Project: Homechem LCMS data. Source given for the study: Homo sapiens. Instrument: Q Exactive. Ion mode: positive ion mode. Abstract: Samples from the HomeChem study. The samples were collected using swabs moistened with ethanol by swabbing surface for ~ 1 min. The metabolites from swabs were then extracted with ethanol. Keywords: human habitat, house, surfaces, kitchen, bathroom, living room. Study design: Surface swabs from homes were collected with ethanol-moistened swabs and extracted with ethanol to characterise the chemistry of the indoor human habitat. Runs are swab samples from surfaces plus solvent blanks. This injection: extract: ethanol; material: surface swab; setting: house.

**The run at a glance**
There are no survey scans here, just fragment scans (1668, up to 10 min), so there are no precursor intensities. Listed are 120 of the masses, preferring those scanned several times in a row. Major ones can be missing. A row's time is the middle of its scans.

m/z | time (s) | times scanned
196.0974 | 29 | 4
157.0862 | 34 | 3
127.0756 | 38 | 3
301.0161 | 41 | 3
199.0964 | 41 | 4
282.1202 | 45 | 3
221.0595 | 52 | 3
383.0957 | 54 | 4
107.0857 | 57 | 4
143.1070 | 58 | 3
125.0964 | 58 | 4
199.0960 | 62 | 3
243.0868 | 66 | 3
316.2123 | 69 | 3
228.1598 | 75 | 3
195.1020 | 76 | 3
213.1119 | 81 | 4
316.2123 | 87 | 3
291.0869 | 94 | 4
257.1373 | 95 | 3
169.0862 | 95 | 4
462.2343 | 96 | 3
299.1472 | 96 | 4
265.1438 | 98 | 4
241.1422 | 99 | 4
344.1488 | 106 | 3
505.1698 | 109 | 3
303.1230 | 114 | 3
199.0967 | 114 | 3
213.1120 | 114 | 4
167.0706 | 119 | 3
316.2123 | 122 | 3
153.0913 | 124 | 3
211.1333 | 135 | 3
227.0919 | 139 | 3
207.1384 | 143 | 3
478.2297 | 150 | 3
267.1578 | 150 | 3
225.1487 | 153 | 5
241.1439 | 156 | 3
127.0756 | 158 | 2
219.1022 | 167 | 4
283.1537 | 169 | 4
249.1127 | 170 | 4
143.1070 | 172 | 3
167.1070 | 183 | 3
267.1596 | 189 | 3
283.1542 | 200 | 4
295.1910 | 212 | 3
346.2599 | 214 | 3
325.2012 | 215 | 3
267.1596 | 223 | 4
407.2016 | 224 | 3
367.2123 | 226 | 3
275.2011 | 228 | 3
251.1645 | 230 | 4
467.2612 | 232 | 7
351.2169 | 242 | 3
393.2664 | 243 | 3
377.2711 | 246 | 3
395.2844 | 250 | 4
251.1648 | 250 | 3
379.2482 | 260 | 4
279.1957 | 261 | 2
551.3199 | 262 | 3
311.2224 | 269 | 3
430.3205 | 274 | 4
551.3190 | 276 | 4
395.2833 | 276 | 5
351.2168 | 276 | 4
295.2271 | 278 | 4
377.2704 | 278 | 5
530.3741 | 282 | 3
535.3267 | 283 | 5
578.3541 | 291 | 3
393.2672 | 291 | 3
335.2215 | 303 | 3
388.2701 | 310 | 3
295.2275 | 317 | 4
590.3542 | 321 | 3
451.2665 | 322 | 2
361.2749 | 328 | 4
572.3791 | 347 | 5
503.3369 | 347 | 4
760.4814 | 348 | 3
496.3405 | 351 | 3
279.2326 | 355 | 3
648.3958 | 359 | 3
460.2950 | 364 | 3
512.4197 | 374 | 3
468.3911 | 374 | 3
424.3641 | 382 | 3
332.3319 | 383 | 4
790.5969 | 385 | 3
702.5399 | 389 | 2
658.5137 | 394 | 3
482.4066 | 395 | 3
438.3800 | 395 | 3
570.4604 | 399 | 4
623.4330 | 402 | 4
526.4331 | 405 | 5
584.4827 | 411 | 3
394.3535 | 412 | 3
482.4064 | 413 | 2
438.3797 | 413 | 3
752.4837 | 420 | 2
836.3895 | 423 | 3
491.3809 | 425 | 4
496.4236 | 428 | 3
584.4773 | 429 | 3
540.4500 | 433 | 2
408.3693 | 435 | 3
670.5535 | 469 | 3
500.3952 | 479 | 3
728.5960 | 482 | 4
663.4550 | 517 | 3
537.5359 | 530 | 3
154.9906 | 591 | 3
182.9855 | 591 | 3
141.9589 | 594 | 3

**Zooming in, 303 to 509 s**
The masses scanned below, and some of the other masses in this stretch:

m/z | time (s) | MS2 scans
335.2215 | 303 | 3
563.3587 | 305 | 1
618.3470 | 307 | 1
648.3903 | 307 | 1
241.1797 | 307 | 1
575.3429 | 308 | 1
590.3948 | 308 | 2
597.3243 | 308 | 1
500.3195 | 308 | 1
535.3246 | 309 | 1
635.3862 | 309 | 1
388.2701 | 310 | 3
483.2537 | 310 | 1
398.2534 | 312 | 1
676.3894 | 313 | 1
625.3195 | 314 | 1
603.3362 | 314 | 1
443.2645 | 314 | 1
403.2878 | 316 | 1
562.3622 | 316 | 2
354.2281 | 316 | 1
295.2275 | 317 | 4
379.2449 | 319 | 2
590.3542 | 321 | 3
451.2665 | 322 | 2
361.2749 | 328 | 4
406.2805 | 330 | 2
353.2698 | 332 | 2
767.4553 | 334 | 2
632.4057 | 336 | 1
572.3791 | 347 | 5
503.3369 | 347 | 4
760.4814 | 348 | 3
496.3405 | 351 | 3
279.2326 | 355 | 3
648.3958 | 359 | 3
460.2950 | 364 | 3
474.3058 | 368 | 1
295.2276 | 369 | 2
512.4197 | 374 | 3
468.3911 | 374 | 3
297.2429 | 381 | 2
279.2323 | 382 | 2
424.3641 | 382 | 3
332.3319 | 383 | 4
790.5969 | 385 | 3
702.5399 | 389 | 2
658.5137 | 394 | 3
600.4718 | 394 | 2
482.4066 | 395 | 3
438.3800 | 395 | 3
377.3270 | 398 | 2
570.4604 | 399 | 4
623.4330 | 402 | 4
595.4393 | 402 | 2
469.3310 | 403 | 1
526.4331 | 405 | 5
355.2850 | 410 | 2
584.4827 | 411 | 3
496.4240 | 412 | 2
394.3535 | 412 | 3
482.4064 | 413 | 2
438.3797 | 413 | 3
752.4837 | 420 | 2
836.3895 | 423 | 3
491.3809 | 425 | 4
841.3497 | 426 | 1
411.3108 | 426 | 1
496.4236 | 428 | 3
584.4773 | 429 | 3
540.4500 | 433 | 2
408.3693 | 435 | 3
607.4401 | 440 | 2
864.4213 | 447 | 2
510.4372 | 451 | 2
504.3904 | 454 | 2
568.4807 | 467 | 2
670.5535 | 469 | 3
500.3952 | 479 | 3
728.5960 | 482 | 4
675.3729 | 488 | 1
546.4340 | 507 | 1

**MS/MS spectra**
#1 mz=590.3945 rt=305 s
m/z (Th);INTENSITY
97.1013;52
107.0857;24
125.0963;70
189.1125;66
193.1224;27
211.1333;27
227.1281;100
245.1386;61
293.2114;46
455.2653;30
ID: By mass alone: 107.0857 C8H11+, 97.1013 C7H13+. Candidate ion formulas, none certain: C34H53N3NaO4+ 0.08.

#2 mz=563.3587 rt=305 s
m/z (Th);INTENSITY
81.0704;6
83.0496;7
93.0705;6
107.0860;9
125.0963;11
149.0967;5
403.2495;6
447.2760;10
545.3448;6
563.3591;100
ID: Tentative composition C32H51O8+. A better scan would help confirm this.
Peaks: 81.0704: C6H9+; 83.0496: C5H7O+; 93.0705: C7H9+; 107.0860: C8H11+; 149.0967: C10H13O+; 403.2495: C24H35O5+; 447.2760: C26H39O6+; 563.3591: C32H51O8+ (precursor)

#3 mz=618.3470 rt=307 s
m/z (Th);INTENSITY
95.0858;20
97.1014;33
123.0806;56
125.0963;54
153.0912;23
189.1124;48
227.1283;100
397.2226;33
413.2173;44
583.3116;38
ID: By mass alone: 97.1014 C7H13+, 95.0858 C7H11+.

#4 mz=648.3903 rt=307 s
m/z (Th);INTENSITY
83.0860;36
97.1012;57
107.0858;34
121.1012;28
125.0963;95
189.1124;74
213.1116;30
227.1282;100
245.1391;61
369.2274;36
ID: By mass alone: 107.0858 C8H11+, 97.1012 C7H13+, 83.0860 C6H11+.

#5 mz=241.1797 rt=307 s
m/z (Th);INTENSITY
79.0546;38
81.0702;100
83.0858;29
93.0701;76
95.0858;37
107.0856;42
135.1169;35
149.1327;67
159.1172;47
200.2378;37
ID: A weak lead: FA 12:2;O ethyl ester, C14H24O3, [M+H]+.
Peaks: 79.0546: C6H7+; 81.0702: C6H9+; 83.0858: C6H11+; 93.0701: C7H9+; 95.0858: C7H11+; 107.0856: C8H11+; 135.1169: C10H15+; 149.1327: C11H17+ (loss of C3H8O3); 159.1172: C12H15+

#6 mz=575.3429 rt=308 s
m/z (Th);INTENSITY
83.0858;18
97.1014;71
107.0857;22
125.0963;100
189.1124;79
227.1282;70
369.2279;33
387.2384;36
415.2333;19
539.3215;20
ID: Tentative composition C29H51O11+.
Peaks: 83.0858: C6H11+; 97.1014: C7H13+; 107.0857: C8H11+; 189.1124: C9H17O4+; 227.1282: C12H19O4+; 369.2279: C20H33O6+; 387.2384: C20H35O7+; 415.2333: C21H35O8+; 539.3215: C29H47O9+ (loss of 2 H2O)

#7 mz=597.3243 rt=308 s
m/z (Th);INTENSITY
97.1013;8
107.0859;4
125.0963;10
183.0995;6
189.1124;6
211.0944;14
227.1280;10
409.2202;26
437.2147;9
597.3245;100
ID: Tentative composition C29H50NaO11+.
Peaks: 97.1013: C7H13+; 107.0859: C8H11+; 183.0995: C8H16NaO3+; 189.1124: C9H17O4+; 211.0944: C9H16NaO4+; 227.1280: C12H19O4+; 409.2202: C20H34NaO7+; 437.2147: C21H34NaO8+; 597.3245: C29H50NaO11+ (precursor)

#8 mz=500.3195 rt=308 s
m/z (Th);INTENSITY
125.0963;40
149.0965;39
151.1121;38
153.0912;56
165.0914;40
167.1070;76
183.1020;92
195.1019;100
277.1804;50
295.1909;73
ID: By mass alone: 151.1121 C10H15O+, 149.0965 C10H13O+.

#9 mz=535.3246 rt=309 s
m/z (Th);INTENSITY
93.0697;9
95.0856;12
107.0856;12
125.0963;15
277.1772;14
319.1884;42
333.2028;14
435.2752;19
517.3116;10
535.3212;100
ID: By mass alone: 107.0856 C8H11+, 95.0856 C7H11+, 93.0697 C7H9+.

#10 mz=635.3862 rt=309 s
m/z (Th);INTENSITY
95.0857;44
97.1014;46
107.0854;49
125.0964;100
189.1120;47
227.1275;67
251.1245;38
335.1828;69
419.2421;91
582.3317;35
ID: Tentative composition C31H56NO12+. The selected precursor is its M+1 isotope peak.

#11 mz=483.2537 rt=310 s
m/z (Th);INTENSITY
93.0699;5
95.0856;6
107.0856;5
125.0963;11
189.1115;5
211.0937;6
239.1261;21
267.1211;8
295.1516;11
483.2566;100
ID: By mass alone: 107.0856 C8H11+, 95.0856 C7H11+, 93.0699 C7H9+.

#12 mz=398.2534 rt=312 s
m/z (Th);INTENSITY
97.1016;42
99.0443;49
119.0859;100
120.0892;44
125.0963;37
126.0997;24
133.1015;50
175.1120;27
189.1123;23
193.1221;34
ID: Tentative composition C21H36NO6+.
Peaks: 97.1016: C7H13+; 99.0443: C5H7O2+; 119.0859: C9H11+; 133.1015: C10H13+; 175.1120: C12H15O+; 189.1123: C9H17O4+; 193.1221: C12H17O2+

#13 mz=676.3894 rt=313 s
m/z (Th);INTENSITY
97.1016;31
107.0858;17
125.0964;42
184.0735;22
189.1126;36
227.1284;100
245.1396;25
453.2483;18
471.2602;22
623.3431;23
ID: By mass alone: 107.0858 C8H11+, 97.1016 C7H13+. Candidate ion formulas, none certain: C33H58NO13+ 0.18.

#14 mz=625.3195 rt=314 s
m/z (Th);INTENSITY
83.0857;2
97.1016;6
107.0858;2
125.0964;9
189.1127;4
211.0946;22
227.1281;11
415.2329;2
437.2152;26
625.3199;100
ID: Tentative composition C30H50NaO12+.
Peaks: 83.0857: C6H11+; 97.1016: C7H13+; 107.0858: C8H11+; 189.1127: C9H17O4+; 211.0946: C9H16NaO4+; 227.1281: C12H19O4+; 415.2329: C21H35O8+; 437.2152: C21H34NaO8+; 625.3199: C30H50NaO12+ (precursor)

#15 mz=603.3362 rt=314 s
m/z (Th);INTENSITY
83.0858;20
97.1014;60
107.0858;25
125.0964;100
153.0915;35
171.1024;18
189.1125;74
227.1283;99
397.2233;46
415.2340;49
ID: Tentative composition C30H51O12+.
Peaks: 83.0858: C6H11+; 97.1014: C7H13+; 107.0858: C8H11+; 153.0915: C9H13O2+; 171.1024: C9H15O3+; 189.1125: C9H17O4+; 227.1283: C12H19O4+; 397.2233: C21H33O7+; 415.2340: C21H35O8+

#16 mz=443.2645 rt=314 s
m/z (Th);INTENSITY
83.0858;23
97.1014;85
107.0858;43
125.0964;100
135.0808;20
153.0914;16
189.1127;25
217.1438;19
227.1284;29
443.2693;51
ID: Candidate ion formulas, none certain: C23H39O8+ 0.84. Under C23H39O8+: assigned product ions: 227.1284 C12H19O4+, 217.1438 C11H21O4+, 189.1127 C9H17O4+, 153.0914 C9H13O2+, 107.0858 C8H11+, 97.1014 C7H13+, 83.0858 C6H11+. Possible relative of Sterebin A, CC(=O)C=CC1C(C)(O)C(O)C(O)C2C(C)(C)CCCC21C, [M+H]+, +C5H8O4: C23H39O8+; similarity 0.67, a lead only.

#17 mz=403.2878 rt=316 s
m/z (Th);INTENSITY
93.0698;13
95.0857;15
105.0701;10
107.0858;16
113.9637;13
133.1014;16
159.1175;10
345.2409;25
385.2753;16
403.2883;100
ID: By mass alone: 159.1175 C12H15+, 133.1014 C10H13+, 107.0858 C8H11+, 105.0701 C8H9+, 95.0857 C7H11+, 93.0698 C7H9+.

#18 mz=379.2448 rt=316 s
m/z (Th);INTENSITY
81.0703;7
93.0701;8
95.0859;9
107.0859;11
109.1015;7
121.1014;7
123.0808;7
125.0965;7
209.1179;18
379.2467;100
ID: By mass alone: 109.1015 C8H13+, 107.0859 C8H11+, 95.0859 C7H11+, 93.0701 C7H9+, 81.0703 C6H9+.

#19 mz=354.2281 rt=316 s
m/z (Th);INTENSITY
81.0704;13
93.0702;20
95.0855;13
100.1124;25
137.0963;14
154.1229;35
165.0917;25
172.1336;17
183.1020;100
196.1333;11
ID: Ion formula C19H32NO5+; adduct and structure open.
Peaks: 81.0704: C6H9+; 93.0702: C7H9+; 95.0855: C7H11+; 100.1124: C6H14N+; 137.0963: C9H13O+; 154.1229: C9H16NO+; 165.0917: C10H13O2+; 172.1336: C9H18NO2+; 183.1020: C10H15O3+; 196.1333: C11H18NO2+

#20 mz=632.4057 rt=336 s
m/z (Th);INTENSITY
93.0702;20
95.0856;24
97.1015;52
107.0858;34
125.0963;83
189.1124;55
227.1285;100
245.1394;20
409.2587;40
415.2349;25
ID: Tentative composition C29H62NO11S+. This ion alone may not settle the call.
Peaks: 93.0702: C7H9+; 95.0856: C7H11+; 97.1015: C7H13+; 107.0858: C8H11+; 189.1124: C9H17O4+; 227.1285: C12H19O4+; 245.1394: C12H21O5+

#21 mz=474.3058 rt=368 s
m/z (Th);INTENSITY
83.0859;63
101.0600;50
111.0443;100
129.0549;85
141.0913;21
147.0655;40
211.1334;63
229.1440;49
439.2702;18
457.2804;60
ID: Likely formula C24H40O8 ([M+NH4]+, ion C24H44NO8+).
Ranked candidates for C24H40O8 [M+NH4]+: O=C1CCCCC(=O)OCCCCCCOC(=O)CCCCC(=O)OCCCCCCO1 (in silico), p=0.21; none of these, p=0.79
Peaks: 83.0859: C6H11+; 101.0600: C5H9O2+; 111.0443: C6H7O2+; 129.0549: C6H9O3+; 141.0913: C8H13O2+; 147.0655: C6H11O4+; 211.1334: C12H19O3+; 229.1440: C12H21O4+; 439.2702: C24H39O7+ (loss of H2O + NH3); 457.2804: C24H41O8+ (loss of NH3)

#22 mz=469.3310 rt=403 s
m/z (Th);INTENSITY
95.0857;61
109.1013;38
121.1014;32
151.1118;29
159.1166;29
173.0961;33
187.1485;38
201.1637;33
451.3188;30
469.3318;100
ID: Level 3: related to the [M+H-H2O]+ ion of Alisol B 23-acetate, CC(=O)OC(CC(C)C1=C2CC(O)C3C4(C)CCC(=O)C(C)(C)C4CCC3(C)C2(C)CC1)C1OC1(C)C, with -C2H4 (-28.0313 Da). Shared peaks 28, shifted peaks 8. Ion formula C30H45O4+. Treat the relationship as a lead only.
Peaks: 95.0857: C7H11+; 109.1013: C8H13+; 159.1166: C12H15+; 187.1485: C14H19+; 201.1637: C15H21+; 469.3318: C30H45O4+ (precursor)

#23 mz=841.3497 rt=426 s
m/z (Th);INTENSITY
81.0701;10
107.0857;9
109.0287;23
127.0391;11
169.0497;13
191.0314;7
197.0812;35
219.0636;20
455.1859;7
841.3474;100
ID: By mass alone: 127.0391 C6H7O3+, 109.0287 C6H5O2+, 107.0857 C8H11+, 81.0701 C6H9+.

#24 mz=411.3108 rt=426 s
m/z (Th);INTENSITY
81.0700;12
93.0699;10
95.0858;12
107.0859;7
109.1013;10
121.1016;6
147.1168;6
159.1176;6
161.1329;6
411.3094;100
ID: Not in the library, but it fragments like MG 18:3 offset by +58.0419 = +C3H6O. 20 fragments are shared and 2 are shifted. That gives C24H42O5 ([M+H]+). The link is tentative.
Peaks: 81.0700: C6H9+; 93.0699: C7H9+; 95.0858: C7H11+; 107.0859: C8H11+; 109.1013: C8H13+; 147.1168: C11H15+; 159.1176: C12H15+; 161.1329: C12H17+; 411.3094: C24H43O5+ (precursor)

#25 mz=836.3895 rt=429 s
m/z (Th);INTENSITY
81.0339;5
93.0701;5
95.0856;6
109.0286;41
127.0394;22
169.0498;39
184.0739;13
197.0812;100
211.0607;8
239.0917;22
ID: By mass alone: 169.0498 C8H9O4+, 127.0394 C6H7O3+, 109.0286 C6H5O2+, 95.0856 C7H11+, 93.0701 C7H9+.

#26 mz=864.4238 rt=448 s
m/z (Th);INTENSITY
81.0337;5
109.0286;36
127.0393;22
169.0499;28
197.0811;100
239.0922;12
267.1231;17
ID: Tentative composition C40H66NO19+.
Ranked candidates for C40H62O19 [M+NH4]+: Sucrose acetate isobutyrate, CC(=O)OCC1OC(OC2(COC(C)=O)OC(COC(=O)C(C)C)C(OC(=O)C(C)C)C2OC(=O)C(C)C)C(OC(=O)C(C)C)C(OC(=O)C(C)C)C1OC(=O)C(C)C, p=0.48; CC(=O)OCC1OC(OC2(COC(=O)C(C)C)OC(COC(C)=O)C(OC(=O)C(C)C)C2OC(=O)C(C)C)C(OC(=O)C(C)C)C(OC(=O)C(C)C)C1OC(=O)C(C)C, p=0.04; none of these, p=0.48
Peaks: 81.0337: C5H5O+; 109.0286: C6H5O2+; 127.0393: C6H7O3+; 169.0499: C8H9O4+; 197.0811: C10H13O4+; 239.0922: C12H15O5+; 267.1231: C14H19O5+

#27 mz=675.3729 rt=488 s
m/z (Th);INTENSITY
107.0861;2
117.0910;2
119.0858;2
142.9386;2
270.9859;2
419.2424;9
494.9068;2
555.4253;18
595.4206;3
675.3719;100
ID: By mass alone: 119.0858 C9H11+, 117.0910 C6H13O2+, 107.0861 C8H11+.

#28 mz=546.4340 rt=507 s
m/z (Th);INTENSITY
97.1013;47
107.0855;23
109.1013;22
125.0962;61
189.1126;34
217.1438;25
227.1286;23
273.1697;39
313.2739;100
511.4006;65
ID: Tentative composition C28H61NNaO7+. This ion alone may not settle the call.
Peaks: 97.1013: C7H13+; 107.0855: C8H11+; 109.1013: C8H13+; 189.1126: C9H17O4+; 217.1438: C11H21O4+; 227.1286: C12H19O4+; 273.1697: C14H25O5+

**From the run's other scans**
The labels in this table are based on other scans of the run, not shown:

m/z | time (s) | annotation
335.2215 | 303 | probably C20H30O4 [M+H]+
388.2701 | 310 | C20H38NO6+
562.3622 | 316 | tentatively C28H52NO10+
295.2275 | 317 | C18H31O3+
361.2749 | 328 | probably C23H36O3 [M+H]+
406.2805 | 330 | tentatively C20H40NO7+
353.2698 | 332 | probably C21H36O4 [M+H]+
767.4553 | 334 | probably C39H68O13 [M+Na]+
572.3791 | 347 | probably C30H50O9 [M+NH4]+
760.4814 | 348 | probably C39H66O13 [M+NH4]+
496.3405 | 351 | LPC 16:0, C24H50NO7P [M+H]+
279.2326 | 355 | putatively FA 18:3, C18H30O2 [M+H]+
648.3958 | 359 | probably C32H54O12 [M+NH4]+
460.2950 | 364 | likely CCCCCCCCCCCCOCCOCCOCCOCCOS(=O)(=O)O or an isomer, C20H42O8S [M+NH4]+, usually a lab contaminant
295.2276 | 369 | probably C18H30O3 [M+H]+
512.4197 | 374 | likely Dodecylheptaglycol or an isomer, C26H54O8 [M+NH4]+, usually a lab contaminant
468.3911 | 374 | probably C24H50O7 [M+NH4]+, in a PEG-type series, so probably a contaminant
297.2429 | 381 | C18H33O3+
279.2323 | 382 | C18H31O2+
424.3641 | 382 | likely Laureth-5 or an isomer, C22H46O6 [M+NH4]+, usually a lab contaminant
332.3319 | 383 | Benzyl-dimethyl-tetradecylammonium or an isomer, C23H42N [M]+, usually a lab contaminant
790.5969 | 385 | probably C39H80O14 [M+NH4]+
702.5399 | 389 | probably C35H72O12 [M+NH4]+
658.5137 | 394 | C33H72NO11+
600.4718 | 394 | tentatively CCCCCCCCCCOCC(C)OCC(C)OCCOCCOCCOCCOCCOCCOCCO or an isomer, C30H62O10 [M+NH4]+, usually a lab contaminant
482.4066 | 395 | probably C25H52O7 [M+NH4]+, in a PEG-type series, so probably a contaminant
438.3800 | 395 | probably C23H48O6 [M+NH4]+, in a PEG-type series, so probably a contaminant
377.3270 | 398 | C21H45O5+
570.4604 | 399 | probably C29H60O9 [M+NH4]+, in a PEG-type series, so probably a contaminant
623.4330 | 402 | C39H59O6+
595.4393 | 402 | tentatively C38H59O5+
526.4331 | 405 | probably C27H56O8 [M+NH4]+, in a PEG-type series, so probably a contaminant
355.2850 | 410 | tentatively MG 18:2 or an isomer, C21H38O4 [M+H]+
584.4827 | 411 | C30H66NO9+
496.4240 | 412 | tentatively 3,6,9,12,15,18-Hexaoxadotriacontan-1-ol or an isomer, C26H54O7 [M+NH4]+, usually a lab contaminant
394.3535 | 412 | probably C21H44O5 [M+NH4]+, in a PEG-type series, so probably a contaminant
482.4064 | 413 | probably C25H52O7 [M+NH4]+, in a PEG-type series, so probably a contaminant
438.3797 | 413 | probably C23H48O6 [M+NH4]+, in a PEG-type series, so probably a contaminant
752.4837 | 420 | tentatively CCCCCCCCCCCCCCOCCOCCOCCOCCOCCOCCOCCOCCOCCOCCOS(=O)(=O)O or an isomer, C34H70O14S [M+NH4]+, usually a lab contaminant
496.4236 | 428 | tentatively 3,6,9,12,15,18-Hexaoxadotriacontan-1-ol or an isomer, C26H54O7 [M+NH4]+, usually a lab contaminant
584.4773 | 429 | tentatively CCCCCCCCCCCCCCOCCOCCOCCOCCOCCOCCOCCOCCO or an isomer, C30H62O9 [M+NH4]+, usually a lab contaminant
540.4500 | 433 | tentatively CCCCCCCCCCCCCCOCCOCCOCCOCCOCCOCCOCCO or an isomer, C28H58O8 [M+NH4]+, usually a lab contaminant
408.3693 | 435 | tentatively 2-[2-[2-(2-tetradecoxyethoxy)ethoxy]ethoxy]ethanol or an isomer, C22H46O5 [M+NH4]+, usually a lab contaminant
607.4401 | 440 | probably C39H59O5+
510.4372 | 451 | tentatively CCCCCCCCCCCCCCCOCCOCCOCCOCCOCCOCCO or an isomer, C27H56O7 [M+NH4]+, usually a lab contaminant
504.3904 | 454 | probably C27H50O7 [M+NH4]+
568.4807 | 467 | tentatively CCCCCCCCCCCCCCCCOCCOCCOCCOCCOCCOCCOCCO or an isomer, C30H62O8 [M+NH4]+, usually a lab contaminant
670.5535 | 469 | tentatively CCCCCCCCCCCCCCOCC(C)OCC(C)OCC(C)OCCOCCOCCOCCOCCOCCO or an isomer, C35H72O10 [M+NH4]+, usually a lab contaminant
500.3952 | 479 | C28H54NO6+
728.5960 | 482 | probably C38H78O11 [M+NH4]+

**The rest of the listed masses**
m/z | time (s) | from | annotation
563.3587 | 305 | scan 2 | tentatively C32H51O8+
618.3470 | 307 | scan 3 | unknown
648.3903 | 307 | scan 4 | unknown
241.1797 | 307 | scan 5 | tentatively FA 12:2;O ethyl ester, C14H24O3 [M+H]+
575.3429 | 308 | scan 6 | tentatively C29H51O11+
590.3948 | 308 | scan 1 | unknown
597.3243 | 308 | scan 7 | tentatively C29H50NaO11+
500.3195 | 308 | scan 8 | unknown
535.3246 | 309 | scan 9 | unknown
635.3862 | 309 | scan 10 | perhaps an isotope peak of C31H56NO12+
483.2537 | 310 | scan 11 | unknown
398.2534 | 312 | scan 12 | tentatively C21H36NO6+
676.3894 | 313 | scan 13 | unknown
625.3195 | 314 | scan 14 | tentatively C30H50NaO12+
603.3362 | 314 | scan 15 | tentatively C30H51O12+
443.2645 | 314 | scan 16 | unknown
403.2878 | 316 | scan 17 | unknown
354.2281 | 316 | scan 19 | C19H32NO5+
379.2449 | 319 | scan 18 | unknown
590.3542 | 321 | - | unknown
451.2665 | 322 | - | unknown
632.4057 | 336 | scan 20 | tentatively C29H62NO11S+
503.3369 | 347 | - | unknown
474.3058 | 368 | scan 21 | probably C24H40O8 [M+NH4]+
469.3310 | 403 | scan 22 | C30H45O4+
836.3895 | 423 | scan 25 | unknown
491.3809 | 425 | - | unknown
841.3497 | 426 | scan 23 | unknown
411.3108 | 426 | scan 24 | probably C24H42O5 [M+H]+
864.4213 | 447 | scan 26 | tentatively C40H66NO19+
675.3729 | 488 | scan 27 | unknown
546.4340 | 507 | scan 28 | tentatively C28H61NNaO7+